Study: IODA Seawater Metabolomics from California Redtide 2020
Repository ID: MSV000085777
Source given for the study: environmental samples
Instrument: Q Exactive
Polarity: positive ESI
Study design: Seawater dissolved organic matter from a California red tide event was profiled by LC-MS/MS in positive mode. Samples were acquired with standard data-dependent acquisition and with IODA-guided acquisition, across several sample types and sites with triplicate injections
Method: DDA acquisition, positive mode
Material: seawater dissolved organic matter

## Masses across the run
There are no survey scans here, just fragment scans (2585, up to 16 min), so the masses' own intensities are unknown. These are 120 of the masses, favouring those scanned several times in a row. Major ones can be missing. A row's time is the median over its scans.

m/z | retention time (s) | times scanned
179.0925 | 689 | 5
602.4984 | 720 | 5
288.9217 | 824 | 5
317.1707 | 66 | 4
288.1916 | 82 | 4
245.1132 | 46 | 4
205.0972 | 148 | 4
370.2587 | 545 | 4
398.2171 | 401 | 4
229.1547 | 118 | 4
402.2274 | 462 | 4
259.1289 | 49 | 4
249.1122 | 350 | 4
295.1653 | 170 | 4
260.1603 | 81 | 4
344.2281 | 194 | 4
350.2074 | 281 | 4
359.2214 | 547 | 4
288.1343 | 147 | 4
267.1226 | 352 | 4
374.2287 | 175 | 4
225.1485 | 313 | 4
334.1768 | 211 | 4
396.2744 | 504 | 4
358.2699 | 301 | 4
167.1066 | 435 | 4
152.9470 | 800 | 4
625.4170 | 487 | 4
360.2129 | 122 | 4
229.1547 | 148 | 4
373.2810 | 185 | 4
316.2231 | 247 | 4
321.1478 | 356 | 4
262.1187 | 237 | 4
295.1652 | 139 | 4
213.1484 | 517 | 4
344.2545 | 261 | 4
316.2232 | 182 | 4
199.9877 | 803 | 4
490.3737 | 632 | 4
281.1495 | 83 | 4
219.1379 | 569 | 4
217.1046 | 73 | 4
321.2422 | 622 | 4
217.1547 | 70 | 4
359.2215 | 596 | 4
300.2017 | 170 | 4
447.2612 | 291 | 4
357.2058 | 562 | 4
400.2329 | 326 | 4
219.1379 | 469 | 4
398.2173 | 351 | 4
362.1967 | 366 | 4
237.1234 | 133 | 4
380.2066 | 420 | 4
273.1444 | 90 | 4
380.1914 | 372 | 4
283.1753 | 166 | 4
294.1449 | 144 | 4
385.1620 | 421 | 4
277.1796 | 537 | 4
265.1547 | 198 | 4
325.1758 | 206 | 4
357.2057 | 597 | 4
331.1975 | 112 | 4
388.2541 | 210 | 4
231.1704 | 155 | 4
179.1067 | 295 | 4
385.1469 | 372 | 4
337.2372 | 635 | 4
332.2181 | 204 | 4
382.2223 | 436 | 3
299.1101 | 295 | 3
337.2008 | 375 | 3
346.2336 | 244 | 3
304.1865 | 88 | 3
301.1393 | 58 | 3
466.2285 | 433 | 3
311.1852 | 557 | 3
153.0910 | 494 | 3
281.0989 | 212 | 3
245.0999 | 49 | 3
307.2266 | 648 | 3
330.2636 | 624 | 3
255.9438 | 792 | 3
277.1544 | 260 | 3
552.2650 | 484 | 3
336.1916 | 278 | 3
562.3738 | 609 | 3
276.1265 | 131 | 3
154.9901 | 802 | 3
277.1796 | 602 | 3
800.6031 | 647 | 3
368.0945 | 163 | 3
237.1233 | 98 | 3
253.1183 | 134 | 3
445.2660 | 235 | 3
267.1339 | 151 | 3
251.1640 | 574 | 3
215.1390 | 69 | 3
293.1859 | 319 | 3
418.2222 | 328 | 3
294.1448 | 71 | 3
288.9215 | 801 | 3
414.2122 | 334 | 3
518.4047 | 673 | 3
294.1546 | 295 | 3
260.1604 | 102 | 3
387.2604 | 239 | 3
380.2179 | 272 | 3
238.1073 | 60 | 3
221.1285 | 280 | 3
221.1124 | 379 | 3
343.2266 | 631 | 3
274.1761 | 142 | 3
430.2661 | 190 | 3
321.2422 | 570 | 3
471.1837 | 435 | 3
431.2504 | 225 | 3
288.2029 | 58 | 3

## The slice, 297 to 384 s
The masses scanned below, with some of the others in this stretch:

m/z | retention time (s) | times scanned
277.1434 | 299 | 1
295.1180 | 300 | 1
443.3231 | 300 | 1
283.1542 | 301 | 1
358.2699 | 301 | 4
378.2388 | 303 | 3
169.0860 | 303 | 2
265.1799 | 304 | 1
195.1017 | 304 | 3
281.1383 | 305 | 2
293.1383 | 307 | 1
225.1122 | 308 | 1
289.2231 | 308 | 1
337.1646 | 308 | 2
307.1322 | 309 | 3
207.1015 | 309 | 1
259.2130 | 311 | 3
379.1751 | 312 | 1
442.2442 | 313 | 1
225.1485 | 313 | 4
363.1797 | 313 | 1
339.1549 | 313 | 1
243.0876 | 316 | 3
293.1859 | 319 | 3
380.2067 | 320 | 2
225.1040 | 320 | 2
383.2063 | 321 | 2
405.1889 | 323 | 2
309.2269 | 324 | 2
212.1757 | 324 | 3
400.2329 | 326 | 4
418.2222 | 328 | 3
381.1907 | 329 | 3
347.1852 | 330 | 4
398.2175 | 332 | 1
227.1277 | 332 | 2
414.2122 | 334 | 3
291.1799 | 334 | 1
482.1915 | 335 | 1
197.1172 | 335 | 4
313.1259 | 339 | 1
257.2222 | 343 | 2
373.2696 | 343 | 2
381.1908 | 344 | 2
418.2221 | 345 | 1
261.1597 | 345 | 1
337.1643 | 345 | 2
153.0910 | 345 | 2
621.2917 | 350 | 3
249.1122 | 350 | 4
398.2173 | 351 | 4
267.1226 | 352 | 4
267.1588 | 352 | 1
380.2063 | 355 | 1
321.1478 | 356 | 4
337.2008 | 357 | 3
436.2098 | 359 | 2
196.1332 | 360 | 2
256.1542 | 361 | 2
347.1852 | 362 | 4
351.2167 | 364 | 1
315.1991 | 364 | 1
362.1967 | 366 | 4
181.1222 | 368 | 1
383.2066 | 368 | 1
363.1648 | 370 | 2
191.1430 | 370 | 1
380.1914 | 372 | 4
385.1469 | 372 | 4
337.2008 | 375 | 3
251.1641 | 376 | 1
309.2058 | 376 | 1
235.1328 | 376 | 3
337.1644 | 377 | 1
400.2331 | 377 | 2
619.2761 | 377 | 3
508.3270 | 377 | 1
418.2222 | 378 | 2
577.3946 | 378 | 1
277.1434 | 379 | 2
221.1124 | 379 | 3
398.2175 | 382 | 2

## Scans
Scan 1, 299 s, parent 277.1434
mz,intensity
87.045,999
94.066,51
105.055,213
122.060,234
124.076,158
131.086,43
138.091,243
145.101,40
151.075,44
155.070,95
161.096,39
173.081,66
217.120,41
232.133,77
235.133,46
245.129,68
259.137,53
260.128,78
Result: Best ion formula, uncertain: C16H21O4+.
Assigned peaks: 87.045 = C4H7O2+; 105.055 = C4H9O3+; 151.075 = C9H11O2+; 155.070 = C8H11O3+; 173.081 = C8H13O4+; 235.133 = C14H19O3+

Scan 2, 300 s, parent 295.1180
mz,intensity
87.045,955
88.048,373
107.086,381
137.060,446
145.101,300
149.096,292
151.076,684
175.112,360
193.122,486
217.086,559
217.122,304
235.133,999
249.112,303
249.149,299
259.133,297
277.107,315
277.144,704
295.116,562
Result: Precursor loses H2O to 277.107, CH2O2 to 249.112. Low-mass fragments fit 149.096 C10H13O+, 107.086 C8H11+, 87.045 C4H7O2+.

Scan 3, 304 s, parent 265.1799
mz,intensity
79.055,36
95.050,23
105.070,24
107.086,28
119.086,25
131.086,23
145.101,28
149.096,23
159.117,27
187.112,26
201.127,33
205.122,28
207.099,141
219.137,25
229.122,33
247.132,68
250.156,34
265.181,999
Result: Low-mass fragments fit 159.117 C12H15+, 149.096 C10H13O+, 119.086 C9H11+, 107.086 C8H11+, 105.070 C8H9+, 95.050 C6H7O+.

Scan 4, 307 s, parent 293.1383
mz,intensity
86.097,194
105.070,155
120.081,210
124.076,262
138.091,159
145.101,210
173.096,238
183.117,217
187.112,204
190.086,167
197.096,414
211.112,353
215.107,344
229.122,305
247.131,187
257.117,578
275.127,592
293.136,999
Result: Precursor loses H2O to 275.127, 2 H2O to 257.117, CH2O2 + H2O to 229.122. Low-mass fragments fit 138.091 C8H12NO+, 124.076 C7H10NO+, 120.081 C8H10N+, 105.070 C8H9+, 86.097 C5H12N+. Possible markers: 120.081 (phenylalanine immonium), 86.097 (leucine or isoleucine immonium).

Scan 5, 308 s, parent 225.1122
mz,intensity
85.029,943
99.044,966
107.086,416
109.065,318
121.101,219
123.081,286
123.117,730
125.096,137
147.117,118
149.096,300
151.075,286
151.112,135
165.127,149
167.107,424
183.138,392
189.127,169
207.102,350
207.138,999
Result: The ion is C12H17O4+.
Assigned peaks: 85.029 = C4H5O2+; 99.044 = C5H7O2+; 107.086 = C8H11+; 109.065 = C7H9O+; 123.081 = C8H11O+; 123.117 = C9H15+; 125.096 = C8H13O+; 147.117 = C11H15+; 149.096 = C10H13O+; 151.075 = C9H11O2+; 151.112 = C10H15O+; 167.107 = C10H15O2+; 207.102 = C12H15O3+

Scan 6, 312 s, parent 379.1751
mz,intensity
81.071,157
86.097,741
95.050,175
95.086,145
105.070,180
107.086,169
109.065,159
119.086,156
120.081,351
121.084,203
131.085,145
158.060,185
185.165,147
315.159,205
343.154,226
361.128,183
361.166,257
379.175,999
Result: Precursor loses H2O to 361.166, 2 H2O to 343.154, CH2O2 + H2O to 315.159. Low-mass fragments fit 120.081 C8H10N+, 119.086 C9H11+, 109.065 C7H9O+, 107.086 C8H11+, 105.070 C8H9+, 95.086 C7H11+, 95.050 C6H7O+, 86.097 C5H12N+. Possible markers: 120.081 (phenylalanine immonium), 86.097 (leucine or isoleucine immonium).

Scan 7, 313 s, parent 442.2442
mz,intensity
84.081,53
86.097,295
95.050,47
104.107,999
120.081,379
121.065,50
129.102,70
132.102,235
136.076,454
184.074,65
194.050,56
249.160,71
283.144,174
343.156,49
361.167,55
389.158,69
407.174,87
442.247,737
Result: Formula candidates: C23H32N5O4+, score 0.43. Low-mass fragments fit 136.076 C8H10NO+, 132.102 C6H14NO2+, 129.102 C6H13N2O+, 121.065 C8H9O+, 120.081 C8H10N+, 104.107 C5H14NO+, 86.097 C5H12N+. Possible markers: 136.076 (tyrosine immonium), 120.081 (phenylalanine immonium), 104.107 (choline).

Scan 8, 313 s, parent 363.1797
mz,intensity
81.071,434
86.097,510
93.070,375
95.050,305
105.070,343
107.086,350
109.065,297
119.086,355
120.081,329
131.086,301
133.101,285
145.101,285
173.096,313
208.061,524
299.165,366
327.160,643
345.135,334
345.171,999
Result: Precursor loses 2 H2O to 327.160, CH2O2 + H2O to 299.165. Low-mass fragments fit 120.081 C8H10N+, 119.086 C9H11+, 109.065 C7H9O+, 107.086 C8H11+, 105.070 C8H9+, 95.050 C6H7O+, 93.070 C7H9+, 86.097 C5H12N+. Possible markers: 120.081 (phenylalanine immonium), 86.097 (leucine or isoleucine immonium).

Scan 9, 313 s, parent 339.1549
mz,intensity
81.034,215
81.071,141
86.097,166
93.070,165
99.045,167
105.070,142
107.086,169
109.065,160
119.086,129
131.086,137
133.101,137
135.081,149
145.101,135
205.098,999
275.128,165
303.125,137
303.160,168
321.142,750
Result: Best ion formula, uncertain: C16H23N2O6+.
Assigned peaks: 81.034 = C5H5O+; 81.071 = C6H9+; 86.097 = C5H12N+; 93.070 = C7H9+; 99.045 = C5H7O2+; 105.070 = C8H9+; 107.086 = C8H11+; 109.065 = C7H9O+; 119.086 = C9H11+; 135.081 = C9H11O+; 205.098 = C11H13N2O2+

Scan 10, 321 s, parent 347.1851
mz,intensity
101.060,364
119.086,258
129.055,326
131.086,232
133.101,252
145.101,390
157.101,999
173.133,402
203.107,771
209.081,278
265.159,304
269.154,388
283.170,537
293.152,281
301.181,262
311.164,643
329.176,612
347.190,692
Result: Precursor loses H2O to 329.176, 2 H2O to 311.164, CH2O2 to 301.181, CH2O2 + H2O to 283.170. Low-mass fragments fit 173.133 C13H17+, 157.101 C12H13+, 129.055 C6H9O3+, 119.086 C9H11+, 101.060 C5H9O2+.

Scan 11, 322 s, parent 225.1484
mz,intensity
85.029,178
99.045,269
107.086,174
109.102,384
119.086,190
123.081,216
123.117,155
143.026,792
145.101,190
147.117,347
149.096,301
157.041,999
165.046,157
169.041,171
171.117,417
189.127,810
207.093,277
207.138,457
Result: C13H21O3+; most likely C13H20O3 as [M+H]+. No structure assigned.
Assigned peaks: 85.029 = C4H5O2+; 99.045 = C5H7O2+; 107.086 = C8H11+; 109.102 = C8H13+; 119.086 = C9H11+; 123.081 = C8H11O+; 123.117 = C9H15+; 147.117 = C11H15+; 149.096 = C10H13O+; 171.117 = C13H15+; 189.127 = C13H17O+; 207.138 = C13H19O2+

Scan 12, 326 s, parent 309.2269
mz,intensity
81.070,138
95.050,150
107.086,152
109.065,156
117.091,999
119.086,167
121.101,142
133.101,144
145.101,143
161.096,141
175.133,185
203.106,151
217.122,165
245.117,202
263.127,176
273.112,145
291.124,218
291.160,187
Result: Low-mass fragments fit 119.086 C9H11+, 117.091 C6H13O2+, 109.065 C7H9O+, 107.086 C8H11+, 95.050 C6H7O+, 81.070 C6H9+.

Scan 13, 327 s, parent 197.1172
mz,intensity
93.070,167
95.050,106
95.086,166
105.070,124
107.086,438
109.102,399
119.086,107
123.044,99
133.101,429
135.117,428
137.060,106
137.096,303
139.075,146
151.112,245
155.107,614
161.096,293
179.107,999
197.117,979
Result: Tentatively Loliolide, CC1(C)CC(O)CC2(C)OC(=O)C=C12 (C11H16O3, [M+H]+).
Assigned peaks: 93.070 = C7H9+; 95.050 = C6H7O+; 95.086 = C7H11+; 105.070 = C8H9+; 107.086 = C8H11+; 109.102 = C8H13+; 119.086 = C9H11+; 123.044 = C7H7O2+; 135.117 = C10H15+; 137.060 = C8H9O2+; 137.096 = C9H13O+; 139.075 = C8H11O2+; 151.112 = C10H15O+; 155.107 = C9H15O2+; 161.096 = C11H13O+; 179.107 = C11H15O2+; 197.117 = C11H17O3+ precursor
Ranked candidates for C11H16O3 [M+H]+: Loliolide, CC1(C)CC(O)CC2(C)OC(=O)C=C12 54%; 2-acetyl-4,4,6-trimethylcyclohexane-1,3-dione, CC(=O)C1C(=O)C(C)CC(C)(C)C1=O 3%; something else 43%

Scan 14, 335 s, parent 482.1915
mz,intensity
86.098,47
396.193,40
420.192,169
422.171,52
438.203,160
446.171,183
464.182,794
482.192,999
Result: C25H28N3O7+; most likely C25H27N3O7 as [M+H]+. No structure assigned. Likely class: Tetrapyrroles and derivatives.
Assigned peaks: 396.193 = C22H26N3O4+; 420.192 = C24H26N3O4+; 422.171 = C23H24N3O5+; 438.203 = C24H28N3O5+; 446.171 = C25H24N3O5+; 464.182 = C25H26N3O6+; 482.192 = C25H28N3O7+ precursor

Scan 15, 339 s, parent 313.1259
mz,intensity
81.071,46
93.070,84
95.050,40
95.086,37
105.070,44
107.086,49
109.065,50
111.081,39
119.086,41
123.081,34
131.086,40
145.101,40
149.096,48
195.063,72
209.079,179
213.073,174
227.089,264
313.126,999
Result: Formula candidates: C13H22NaO7+, score 0.24. Low-mass fragments fit 149.096 C10H13O+, 123.081 C8H11O+, 119.086 C9H11+, 111.081 C7H11O+, 109.065 C7H9O+, 107.086 C8H11+, 105.070 C8H9+, 95.086 C7H11+, 95.050 C6H7O+, 93.070 C7H9+, 81.071 C6H9+.

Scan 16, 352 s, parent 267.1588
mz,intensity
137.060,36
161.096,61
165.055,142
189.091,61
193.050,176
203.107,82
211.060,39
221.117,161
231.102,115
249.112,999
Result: The ion is C15H23O4+. Much of the strong signal is not assigned to this ion.

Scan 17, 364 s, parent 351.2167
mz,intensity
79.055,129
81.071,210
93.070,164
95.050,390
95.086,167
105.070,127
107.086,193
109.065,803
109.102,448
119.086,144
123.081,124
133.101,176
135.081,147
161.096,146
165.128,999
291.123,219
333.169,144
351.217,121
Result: The ion is C20H31O5+.
Assigned peaks: 79.055 = C6H7+; 81.071 = C6H9+; 93.070 = C7H9+; 95.050 = C6H7O+; 95.086 = C7H11+; 105.070 = C8H9+; 107.086 = C8H11+; 109.065 = C7H9O+; 109.102 = C8H13+; 119.086 = C9H11+; 123.081 = C8H11O+; 135.081 = C9H11O+; 161.096 = C11H13O+; 165.128 = C11H17O+; 351.217 = C20H31O5+ precursor

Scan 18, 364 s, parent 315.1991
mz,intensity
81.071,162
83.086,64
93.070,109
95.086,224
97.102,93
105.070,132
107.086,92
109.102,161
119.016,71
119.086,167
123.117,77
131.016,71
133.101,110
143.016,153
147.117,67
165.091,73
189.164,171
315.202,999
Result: Formula candidates: C17H31O3S+, score 0.35. Low-mass fragments fit 123.117 C9H15+, 109.102 C8H13+, 107.086 C8H11+, 105.070 C8H9+, 97.102 C7H13+, 95.086 C7H11+, 93.070 C7H9+, 83.086 C6H11+.

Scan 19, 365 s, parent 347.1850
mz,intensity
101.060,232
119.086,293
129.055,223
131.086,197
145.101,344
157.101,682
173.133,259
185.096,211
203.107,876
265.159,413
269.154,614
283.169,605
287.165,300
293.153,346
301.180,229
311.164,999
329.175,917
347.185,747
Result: The ion is C20H27O5+.
Assigned peaks: 101.060 = C5H9O2+; 119.086 = C9H11+; 129.055 = C6H9O3+; 157.101 = C12H13+; 173.133 = C13H17+; 185.096 = C13H13O+; 203.107 = C13H15O2+; 265.159 = C19H21O+; 269.154 = C18H21O2+; 283.169 = C19H23O2+; 287.165 = C18H23O3+; 293.153 = C20H21O2+; 301.180 = C19H25O3+; 311.164 = C20H23O3+; 329.175 = C20H25O4+; 347.185 = C20H27O5+ precursor

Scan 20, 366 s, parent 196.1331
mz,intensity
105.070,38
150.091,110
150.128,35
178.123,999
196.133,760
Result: The ion is C11H18NO2+.
Assigned peaks: 150.091 = C9H12NO+; 178.123 = C11H16NO+; 196.133 = C11H18NO2+ precursor

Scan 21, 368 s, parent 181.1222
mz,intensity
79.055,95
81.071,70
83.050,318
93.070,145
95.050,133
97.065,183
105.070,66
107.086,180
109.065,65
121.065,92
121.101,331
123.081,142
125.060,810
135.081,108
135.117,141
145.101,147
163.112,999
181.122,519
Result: The ion is C11H17O2+.
Assigned peaks: 79.055 = C6H7+; 81.071 = C6H9+; 83.050 = C5H7O+; 93.070 = C7H9+; 95.050 = C6H7O+; 97.065 = C6H9O+; 105.070 = C8H9+; 107.086 = C8H11+; 109.065 = C7H9O+; 121.065 = C8H9O+; 123.081 = C8H11O+; 125.060 = C7H9O2+; 135.081 = C9H11O+; 135.117 = C10H15+; 163.112 = C11H15O+; 181.122 = C11H17O2+ precursor

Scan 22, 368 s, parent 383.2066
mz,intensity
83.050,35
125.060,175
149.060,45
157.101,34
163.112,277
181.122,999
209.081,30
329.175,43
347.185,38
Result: Best ion formula, uncertain: C20H31O7+.
Assigned peaks: 125.060 = C7H9O2+; 149.060 = C9H9O2+; 163.112 = C11H15O+; 181.122 = C11H17O2+; 329.175 = C20H25O4+

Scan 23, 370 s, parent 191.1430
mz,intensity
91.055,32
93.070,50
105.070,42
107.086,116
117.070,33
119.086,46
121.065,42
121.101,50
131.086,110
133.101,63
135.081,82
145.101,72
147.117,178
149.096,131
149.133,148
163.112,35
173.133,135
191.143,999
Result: The ion is C13H19O+.
Assigned peaks: 91.055 = C7H7+; 93.070 = C7H9+; 105.070 = C8H9+; 107.086 = C8H11+; 117.070 = C9H9+; 119.086 = C9H11+; 121.065 = C8H9O+; 135.081 = C9H11O+; 147.117 = C11H15+; 149.096 = C10H13O+; 149.133 = C11H17+; 163.112 = C11H15O+; 173.133 = C13H17+; 191.143 = C13H19O+ precursor

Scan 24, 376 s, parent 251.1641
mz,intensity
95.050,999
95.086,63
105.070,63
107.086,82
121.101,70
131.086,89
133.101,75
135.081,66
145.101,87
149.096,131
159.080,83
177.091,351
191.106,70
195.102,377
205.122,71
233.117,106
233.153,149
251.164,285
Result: The ion is C15H23O3+.
Assigned peaks: 95.050 = C6H7O+; 95.086 = C7H11+; 105.070 = C8H9+; 107.086 = C8H11+; 135.081 = C9H11O+; 149.096 = C10H13O+; 177.091 = C11H13O2+; 191.106 = C12H15O2+; 195.102 = C11H15O3+; 205.122 = C13H17O2+; 233.153 = C15H21O2+; 251.164 = C15H23O3+ precursor

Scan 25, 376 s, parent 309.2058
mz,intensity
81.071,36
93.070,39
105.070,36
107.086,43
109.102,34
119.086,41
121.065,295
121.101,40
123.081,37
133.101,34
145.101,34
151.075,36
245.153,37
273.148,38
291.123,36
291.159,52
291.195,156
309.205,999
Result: The ion is C18H29O4+.
Assigned peaks: 81.071 = C6H9+; 93.070 = C7H9+; 105.070 = C8H9+; 107.086 = C8H11+; 109.102 = C8H13+; 119.086 = C9H11+; 121.065 = C8H9O+; 123.081 = C8H11O+; 151.075 = C9H11O2+; 245.153 = C16H21O2+; 291.195 = C18H27O3+; 309.205 = C18H29O4+ precursor

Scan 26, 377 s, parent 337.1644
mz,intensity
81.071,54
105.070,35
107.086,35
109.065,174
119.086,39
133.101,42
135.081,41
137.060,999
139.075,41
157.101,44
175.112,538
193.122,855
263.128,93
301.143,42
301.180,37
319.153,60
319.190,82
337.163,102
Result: C18H25O6+; most likely C18H24O6 as [M+H]+. No structure assigned.
Assigned peaks: 81.071 = C6H9+; 109.065 = C7H9O+; 135.081 = C9H11O+; 137.060 = C8H9O2+; 139.075 = C8H11O2+; 157.101 = C12H13+; 175.112 = C12H15O+; 193.122 = C12H17O2+; 263.128 = C15H19O4+; 301.143 = C18H21O4+; 337.163 = C18H25O6+ precursor

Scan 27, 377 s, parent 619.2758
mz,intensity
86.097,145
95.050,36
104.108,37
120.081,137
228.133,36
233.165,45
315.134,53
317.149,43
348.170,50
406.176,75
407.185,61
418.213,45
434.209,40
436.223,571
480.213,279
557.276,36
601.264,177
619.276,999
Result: C33H39N4O8+; most likely C33H38N4O8 as [M+H]+. No structure assigned. Likely class: Tetrapyrroles and derivatives.
Assigned peaks: 86.097 = C5H12N+; 95.050 = C6H7O+; 104.108 = C5H14NO+; 120.081 = C8H10N+; 233.165 = C14H21N2O+; 315.134 = C17H19N2O4+; 317.149 = C17H21N2O4+; 348.170 = C21H22N3O2+; 406.176 = C23H24N3O4+; 418.213 = C25H28N3O3+; 434.209 = C25H28N3O4+; 436.223 = C25H30N3O4+; 480.213 = C26H30N3O6+; 557.276 = C32H37N4O5+; 619.276 = C33H39N4O8+ precursor

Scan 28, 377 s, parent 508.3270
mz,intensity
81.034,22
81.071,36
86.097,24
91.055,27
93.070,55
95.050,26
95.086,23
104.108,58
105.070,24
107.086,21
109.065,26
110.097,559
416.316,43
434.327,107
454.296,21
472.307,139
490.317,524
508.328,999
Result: The ion is C28H46NO7+.
Assigned peaks: 81.034 = C5H5O+; 81.071 = C6H9+; 86.097 = C5H12N+; 91.055 = C7H7+; 93.070 = C7H9+; 95.050 = C6H7O+; 95.086 = C7H11+; 104.108 = C5H14NO+; 105.070 = C8H9+; 109.065 = C7H9O+; 110.097 = C7H12N+; 416.316 = C26H42NO3+; 434.327 = C26H44NO4+; 472.307 = C28H42NO5+; 490.317 = C28H44NO6+; 508.328 = C28H46NO7+ precursor

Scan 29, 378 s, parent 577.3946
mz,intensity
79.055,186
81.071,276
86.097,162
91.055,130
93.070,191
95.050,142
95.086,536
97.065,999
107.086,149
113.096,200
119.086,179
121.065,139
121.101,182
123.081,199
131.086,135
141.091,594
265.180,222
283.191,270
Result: Low-mass fragments fit 141.091 C8H13O2+, 123.081 C8H11O+, 121.065 C8H9O+, 119.086 C9H11+, 113.096 C7H13O+, 107.086 C8H11+, 97.065 C6H9O+, 95.086 C7H11+, 95.050 C6H7O+, 93.070 C7H9+, 91.055 C7H7+, 86.097 C5H12N+, 81.071 C6H9+, 79.055 C6H7+. Possible markers: 86.097 (leucine or isoleucine immonium).

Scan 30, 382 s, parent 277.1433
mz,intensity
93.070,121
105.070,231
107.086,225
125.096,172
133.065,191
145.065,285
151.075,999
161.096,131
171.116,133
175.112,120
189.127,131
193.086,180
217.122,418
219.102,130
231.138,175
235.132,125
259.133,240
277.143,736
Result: The ion is C16H21O4+.
Assigned peaks: 93.070 = C7H9+; 105.070 = C8H9+; 107.086 = C8H11+; 125.096 = C8H13O+; 133.065 = C9H9O+; 145.065 = C10H9O+; 151.075 = C9H11O2+; 161.096 = C11H13O+; 171.116 = C13H15+; 175.112 = C12H15O+; 189.127 = C13H17O+; 193.086 = C11H13O3+; 217.122 = C14H17O2+; 219.102 = C13H15O3+; 231.138 = C15H19O2+; 259.133 = C16H19O3+; 277.143 = C16H21O4+ precursor

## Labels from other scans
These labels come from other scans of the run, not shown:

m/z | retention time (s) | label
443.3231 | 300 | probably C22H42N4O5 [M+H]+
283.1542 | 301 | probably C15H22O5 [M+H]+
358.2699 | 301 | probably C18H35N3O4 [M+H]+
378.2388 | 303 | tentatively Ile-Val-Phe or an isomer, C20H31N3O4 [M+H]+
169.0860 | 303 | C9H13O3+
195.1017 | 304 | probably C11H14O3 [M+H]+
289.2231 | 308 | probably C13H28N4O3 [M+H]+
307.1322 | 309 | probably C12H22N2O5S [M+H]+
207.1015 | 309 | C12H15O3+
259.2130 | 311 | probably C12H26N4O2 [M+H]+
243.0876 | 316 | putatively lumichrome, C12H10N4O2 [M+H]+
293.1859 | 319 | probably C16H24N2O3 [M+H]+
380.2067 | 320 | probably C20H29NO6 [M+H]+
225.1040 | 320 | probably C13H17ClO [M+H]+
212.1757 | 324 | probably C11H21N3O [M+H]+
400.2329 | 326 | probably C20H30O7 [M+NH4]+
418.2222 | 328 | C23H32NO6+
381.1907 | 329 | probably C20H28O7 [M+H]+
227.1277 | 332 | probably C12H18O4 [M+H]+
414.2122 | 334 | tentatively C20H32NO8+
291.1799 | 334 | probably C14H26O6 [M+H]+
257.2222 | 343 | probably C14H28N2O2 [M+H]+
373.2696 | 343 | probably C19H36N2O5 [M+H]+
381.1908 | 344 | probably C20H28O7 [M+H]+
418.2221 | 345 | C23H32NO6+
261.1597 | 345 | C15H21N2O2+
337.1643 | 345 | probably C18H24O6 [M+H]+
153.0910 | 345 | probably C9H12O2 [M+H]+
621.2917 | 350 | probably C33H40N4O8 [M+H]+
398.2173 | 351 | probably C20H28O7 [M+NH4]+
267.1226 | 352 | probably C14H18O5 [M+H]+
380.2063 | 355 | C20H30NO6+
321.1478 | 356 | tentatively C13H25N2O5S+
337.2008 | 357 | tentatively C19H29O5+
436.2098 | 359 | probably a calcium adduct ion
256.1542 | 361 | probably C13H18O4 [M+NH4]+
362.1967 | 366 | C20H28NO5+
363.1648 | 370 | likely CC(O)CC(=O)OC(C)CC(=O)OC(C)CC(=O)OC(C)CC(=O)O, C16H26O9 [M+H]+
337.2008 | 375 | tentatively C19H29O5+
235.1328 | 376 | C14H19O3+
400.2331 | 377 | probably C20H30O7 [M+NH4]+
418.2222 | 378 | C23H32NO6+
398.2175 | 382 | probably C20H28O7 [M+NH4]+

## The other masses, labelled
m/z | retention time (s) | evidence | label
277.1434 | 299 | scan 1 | tentatively C16H21O4+
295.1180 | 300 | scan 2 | unlabelled
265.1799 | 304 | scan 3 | unlabelled
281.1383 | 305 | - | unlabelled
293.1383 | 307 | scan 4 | unlabelled
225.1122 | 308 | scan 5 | C12H17O4+
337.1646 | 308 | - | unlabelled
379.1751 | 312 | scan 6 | unlabelled
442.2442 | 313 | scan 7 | unlabelled
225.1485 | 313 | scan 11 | probably C13H20O3 [M+H]+
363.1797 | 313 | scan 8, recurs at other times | unlabelled (perhaps background, or a peak's tail)
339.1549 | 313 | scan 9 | tentatively C16H23N2O6+
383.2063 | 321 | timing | probably [M+H]+ of the molecule that gives 400.2329 (C20H30O7)
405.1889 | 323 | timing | probably [M+Na]+ of the molecule that gives 400.2329 (C20H30O7)
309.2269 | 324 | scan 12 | unlabelled
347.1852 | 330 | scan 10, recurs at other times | unlabelled (perhaps background, or a peak's tail)
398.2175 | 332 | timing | probably [M+NH4]+ of the molecule that gives 381.1907 (C20H28O7)
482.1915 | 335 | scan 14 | probably C25H27N3O7 [M+H]+
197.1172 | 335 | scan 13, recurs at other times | tentatively Loliolide, C11H16O3 [M+H]+ (perhaps background, or a peak's tail)
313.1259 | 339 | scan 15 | unlabelled
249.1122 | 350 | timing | probably [M+H-H2O]+ of the molecule that gives 267.1226 (C14H18O5)
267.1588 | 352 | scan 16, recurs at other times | probably C15H23O4+ (the spectrum may be mixed) (perhaps background, or a peak's tail)
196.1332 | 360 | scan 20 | C11H18NO2+
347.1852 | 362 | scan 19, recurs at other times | C20H27O5+ (perhaps background, or a peak's tail)
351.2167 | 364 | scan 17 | C20H31O5+
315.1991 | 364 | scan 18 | unlabelled
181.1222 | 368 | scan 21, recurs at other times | C11H17O2+ (perhaps background, or a peak's tail)
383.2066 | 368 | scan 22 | tentatively C20H31O7+
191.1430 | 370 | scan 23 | C13H19O+
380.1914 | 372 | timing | probably [M+NH4]+ of the molecule that gives 363.1648 (C16H26O9)
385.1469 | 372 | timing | probably [M+Na]+ of the molecule that gives 363.1648 (C16H26O9)
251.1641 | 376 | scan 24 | C15H23O3+
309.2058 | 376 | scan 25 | C18H29O4+
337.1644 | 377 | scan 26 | probably C18H24O6 [M+H]+
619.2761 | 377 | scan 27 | probably C33H38N4O8 [M+H]+
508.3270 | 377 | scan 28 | C28H46NO7+
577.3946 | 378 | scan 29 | unlabelled
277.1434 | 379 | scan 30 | C16H21O4+
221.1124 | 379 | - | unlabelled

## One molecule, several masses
- At 326 s, 3 masses probably come from one molecule, C20H30O7: 400.2329 [M+NH4]+, 383.2063 [M+H]+ and 405.1889 [M+Na]+.
- At 329 s, 2 masses probably come from one molecule, C20H28O7: 381.1907 [M+H]+ and 398.2175 [M+NH4]+.
- At 352 s, 2 masses probably come from one molecule, C14H18O5: 267.1226 [M+H]+ and 249.1122 [M+H-H2O]+.
- At 370 s, 3 masses probably come from one molecule, likely CC(O)CC(=O)OC(C)CC(=O)OC(C)CC(=O)OC(C)CC(=O)O (C16H26O9): 363.1648 [M+H]+, 385.1469 [M+Na]+ and 380.1914 [M+NH4]+.